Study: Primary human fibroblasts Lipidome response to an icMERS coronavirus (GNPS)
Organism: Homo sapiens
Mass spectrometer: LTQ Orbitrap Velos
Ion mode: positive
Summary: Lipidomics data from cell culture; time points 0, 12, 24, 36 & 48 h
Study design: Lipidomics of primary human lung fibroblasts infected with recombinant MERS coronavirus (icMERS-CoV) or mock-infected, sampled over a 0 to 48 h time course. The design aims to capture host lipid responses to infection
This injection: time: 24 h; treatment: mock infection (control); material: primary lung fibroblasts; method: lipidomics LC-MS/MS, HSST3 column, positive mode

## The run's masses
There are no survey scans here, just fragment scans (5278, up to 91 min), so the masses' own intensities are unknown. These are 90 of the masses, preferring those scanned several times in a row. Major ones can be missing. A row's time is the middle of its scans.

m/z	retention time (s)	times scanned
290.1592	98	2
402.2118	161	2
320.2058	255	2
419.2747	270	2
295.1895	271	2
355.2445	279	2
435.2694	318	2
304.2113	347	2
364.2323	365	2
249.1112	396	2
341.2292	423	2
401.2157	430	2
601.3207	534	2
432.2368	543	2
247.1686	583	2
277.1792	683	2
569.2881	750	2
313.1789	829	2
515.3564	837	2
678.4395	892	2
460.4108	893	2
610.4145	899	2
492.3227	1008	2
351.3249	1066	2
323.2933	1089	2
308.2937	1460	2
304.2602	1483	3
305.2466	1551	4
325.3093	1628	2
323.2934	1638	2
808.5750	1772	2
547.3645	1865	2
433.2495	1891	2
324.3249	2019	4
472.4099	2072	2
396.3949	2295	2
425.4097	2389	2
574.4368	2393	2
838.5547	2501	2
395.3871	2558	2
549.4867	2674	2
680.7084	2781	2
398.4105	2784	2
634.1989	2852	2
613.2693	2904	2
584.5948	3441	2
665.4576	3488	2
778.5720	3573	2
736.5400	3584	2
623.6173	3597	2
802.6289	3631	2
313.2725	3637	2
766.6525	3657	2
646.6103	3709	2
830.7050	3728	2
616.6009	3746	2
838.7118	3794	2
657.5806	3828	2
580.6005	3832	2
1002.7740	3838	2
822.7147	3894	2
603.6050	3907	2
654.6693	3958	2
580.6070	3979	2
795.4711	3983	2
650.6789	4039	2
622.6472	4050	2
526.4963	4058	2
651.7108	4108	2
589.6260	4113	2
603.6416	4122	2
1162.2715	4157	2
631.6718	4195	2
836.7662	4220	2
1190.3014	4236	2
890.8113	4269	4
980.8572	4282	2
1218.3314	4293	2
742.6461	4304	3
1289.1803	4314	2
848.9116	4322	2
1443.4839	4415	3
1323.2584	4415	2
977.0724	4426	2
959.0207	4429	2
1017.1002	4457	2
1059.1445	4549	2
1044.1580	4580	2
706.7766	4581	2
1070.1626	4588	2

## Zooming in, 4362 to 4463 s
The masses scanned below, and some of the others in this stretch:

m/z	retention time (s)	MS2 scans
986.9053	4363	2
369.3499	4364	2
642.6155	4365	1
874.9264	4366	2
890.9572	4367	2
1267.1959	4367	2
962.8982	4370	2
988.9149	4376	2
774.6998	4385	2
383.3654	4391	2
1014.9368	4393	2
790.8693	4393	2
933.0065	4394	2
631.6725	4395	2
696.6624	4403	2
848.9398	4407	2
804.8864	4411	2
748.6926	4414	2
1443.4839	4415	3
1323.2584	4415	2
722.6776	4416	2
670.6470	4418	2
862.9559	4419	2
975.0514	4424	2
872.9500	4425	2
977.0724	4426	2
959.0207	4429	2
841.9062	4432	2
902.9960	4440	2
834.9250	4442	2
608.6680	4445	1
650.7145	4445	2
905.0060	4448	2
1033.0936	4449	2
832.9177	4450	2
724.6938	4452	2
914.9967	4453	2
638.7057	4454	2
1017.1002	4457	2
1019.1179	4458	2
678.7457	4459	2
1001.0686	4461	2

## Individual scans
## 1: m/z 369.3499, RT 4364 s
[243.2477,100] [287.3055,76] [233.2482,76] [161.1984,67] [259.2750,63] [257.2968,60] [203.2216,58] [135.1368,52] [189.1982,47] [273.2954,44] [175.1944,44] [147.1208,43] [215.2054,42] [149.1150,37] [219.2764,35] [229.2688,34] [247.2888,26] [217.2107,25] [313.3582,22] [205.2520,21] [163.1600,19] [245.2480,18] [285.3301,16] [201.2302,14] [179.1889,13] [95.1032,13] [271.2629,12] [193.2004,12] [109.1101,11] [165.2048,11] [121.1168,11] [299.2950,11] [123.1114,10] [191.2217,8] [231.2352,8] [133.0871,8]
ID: The ion is C27H45+. A better scan would help confirm this. Much of the strong signal is not assigned to this ion.

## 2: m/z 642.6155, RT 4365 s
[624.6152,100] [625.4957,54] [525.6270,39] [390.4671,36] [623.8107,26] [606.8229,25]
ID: Ion formula probably C43H80NO2+.

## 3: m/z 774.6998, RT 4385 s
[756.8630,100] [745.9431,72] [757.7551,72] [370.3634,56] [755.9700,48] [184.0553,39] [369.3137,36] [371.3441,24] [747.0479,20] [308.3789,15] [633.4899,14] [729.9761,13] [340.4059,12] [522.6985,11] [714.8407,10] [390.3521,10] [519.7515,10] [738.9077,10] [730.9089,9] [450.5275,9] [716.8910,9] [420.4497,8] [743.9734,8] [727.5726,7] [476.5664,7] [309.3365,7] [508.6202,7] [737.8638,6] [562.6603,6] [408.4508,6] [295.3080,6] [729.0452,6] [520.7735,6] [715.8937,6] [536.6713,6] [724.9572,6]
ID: Ion formula probably C53H90NO2+. The selected precursor is its M+2 isotope peak.

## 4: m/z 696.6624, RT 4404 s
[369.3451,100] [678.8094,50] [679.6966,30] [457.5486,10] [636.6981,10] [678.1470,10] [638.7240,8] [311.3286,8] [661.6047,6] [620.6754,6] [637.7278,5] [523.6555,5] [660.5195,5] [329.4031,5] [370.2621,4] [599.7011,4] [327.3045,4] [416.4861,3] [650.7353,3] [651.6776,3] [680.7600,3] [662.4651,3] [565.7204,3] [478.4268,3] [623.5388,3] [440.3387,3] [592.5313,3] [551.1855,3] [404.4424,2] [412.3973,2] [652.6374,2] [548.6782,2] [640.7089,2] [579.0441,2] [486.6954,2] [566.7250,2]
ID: Ion formula probably C47H86NO2+.

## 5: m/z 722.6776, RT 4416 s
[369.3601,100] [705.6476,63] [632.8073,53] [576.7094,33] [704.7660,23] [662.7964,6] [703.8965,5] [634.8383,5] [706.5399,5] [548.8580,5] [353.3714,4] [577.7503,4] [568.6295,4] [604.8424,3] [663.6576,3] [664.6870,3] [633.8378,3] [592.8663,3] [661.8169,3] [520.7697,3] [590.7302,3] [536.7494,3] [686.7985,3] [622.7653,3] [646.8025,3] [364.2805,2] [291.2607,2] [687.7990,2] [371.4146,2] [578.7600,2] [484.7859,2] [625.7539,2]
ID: Ion formula probably C49H88NO2+. A better scan would help confirm this.

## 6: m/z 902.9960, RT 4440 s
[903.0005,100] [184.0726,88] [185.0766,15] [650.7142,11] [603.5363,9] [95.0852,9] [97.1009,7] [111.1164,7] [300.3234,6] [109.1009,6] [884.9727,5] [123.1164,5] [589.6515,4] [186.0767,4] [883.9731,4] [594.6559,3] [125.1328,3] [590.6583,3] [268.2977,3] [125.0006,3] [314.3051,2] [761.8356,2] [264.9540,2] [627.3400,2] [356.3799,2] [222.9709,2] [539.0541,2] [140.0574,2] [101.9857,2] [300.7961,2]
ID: By mass alone: 123.1164 C9H15+, 111.1164 C8H15+, 109.1009 C8H13+, 97.1009 C7H13+, 95.0852 C7H11+. No formula scored well. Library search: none.

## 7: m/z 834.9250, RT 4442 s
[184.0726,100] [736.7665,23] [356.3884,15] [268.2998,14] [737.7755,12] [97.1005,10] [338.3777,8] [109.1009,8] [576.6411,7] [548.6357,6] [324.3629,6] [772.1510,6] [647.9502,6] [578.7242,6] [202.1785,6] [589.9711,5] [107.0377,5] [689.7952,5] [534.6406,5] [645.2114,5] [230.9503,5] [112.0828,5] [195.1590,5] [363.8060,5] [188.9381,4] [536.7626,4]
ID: By mass alone: 109.1009 C8H13+, 97.1005 C7H13+. No formula scored well. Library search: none.

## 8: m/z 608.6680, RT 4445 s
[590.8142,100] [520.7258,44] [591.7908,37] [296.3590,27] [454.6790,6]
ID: Ion formula probably C41H86NO+.

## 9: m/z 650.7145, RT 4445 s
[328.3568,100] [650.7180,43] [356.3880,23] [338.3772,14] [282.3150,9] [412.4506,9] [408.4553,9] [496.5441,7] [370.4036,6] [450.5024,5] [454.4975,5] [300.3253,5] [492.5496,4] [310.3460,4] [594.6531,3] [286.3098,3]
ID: Ion formula probably C44H92NO+. Confidence 0.68.
Fragment ions:
650.7180: precursor
496.5441: C33H70NO+
454.4975: C30H64NO+
450.5024: C31H64N+
412.4506: C27H58NO+
408.4553: C28H58N+
370.4036: C24H52NO+
356.3880: C23H50NO+
338.3772: C23H48N+
328.3568: C21H46NO+
300.3253: C19H42NO+
282.3150: C19H40N+

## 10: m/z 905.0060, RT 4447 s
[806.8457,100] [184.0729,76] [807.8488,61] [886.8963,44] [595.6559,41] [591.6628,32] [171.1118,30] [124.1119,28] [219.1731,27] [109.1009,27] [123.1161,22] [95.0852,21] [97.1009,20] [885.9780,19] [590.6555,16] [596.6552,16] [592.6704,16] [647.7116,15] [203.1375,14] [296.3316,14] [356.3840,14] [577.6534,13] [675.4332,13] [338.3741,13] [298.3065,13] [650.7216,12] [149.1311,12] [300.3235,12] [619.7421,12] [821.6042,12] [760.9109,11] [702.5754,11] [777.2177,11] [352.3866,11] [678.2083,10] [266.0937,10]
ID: By mass alone: 124.1119 C8H14N+, 123.1161 C9H15+, 109.1009 C8H13+, 97.1009 C7H13+, 95.0852 C7H11+. No formula scored well. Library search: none.

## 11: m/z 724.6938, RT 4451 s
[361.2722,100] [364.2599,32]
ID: Ion formula probably C49H90NO2+. A better scan would help confirm this.

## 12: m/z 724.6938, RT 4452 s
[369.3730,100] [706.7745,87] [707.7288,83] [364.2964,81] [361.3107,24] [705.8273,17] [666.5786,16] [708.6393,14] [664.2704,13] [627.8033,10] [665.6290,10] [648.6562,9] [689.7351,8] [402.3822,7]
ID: Ion formula probably C49H90NO2+.

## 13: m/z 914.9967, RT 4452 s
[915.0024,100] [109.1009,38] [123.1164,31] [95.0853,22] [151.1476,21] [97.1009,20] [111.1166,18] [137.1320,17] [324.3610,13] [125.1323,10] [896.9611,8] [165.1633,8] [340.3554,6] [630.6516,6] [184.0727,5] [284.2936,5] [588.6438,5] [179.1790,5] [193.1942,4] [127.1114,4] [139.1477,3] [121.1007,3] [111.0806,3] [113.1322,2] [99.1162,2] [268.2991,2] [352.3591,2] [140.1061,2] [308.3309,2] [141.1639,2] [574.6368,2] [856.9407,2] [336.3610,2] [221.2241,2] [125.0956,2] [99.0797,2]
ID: By mass alone: 165.1633 C12H21+, 151.1476 C11H19+, 141.1639 C10H21+, 139.1477 C10H19+, 137.1320 C10H17+, 125.1323 C9H17+, 123.1164 C9H15+, 121.1007 C9H13+, 113.1322 C8H17+, 111.1166 C8H15+, 111.0806 C7H11O+, 109.1009 C8H13+, 99.1162 C7H15+, 97.1009 C7H13+, 95.0853 C7H11+. No formula scored well. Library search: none.

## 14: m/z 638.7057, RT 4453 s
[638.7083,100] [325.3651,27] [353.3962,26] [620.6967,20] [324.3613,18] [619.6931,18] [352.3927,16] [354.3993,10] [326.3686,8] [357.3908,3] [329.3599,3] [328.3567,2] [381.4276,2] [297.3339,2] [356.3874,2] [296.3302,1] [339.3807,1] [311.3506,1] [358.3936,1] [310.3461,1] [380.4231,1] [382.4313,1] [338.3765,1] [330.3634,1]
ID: Likely inorganic or metal-containing ion. A better scan would help confirm this. Confidence 0.71.

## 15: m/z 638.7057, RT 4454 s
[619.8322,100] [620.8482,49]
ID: Likely inorganic or metal-containing ion. A better scan would help confirm this. Confidence 0.71.

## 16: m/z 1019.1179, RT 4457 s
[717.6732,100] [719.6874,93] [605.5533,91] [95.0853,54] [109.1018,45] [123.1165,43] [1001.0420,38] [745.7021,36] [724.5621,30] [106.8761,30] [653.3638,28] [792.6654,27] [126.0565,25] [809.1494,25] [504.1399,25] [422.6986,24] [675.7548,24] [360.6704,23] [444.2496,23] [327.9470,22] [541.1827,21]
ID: By mass alone: 123.1165 C9H15+, 109.1018 C8H13+, 95.0853 C7H11+. No formula scored well. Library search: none.

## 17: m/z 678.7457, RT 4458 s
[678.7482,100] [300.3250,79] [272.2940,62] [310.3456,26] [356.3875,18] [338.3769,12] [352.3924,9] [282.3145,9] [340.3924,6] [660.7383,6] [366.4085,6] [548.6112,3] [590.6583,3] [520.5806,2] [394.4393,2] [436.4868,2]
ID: Tentative formulas, best first: C46H96NO+ 0.59. If C46H96NO+: fragment formulas: 660.7383 C46H94N+, 366.4085 C25H52N+, 356.3875 C23H50NO+, 352.3924 C24H50N+, 340.3924 C23H50N+, 338.3769 C23H48N+, 310.3456 C21H44N+, 300.3250 C19H42NO+, 282.3145 C19H40N+, 272.2940 C17H38NO+. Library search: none.

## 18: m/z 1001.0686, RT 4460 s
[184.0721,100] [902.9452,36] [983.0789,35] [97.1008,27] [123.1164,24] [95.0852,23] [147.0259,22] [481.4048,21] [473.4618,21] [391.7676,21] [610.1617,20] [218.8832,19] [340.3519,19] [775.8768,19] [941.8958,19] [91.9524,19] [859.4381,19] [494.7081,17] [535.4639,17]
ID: By mass alone: 123.1164 C9H15+, 97.1008 C7H13+, 95.0852 C7H11+. No formula scored well. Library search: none.

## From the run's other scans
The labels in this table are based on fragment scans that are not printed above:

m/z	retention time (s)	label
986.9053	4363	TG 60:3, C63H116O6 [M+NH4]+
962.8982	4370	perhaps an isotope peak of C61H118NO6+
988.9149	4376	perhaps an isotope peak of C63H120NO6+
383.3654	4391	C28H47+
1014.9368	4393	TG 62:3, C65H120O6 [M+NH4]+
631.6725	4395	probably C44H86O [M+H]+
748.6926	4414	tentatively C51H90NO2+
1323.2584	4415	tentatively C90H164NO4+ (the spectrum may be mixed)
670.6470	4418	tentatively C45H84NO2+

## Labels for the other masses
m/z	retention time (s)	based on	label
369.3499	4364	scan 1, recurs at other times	probably C27H45+ (the spectrum may be mixed) (perhaps background, or a peak's tail)
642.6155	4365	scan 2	tentatively C43H80NO2+
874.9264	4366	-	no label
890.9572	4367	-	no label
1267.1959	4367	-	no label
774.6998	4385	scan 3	perhaps an isotope peak of C53H90NO2+
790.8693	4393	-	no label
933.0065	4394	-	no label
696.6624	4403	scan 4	tentatively C47H86NO2+
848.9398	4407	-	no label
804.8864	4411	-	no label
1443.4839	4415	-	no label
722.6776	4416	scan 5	tentatively C49H88NO2+
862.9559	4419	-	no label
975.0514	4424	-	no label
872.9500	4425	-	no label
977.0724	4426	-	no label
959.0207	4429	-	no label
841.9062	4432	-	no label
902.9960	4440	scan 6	no label
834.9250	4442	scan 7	no label
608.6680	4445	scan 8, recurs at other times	tentatively C41H86NO+ (perhaps background, or a peak's tail)
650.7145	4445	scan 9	tentatively C44H92NO+
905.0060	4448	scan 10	no label
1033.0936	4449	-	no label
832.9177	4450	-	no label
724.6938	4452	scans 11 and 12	tentatively C49H90NO2+
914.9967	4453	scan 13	no label
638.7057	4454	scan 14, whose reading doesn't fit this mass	no label
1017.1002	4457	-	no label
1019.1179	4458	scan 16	no label
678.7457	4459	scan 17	no label
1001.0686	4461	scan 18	no label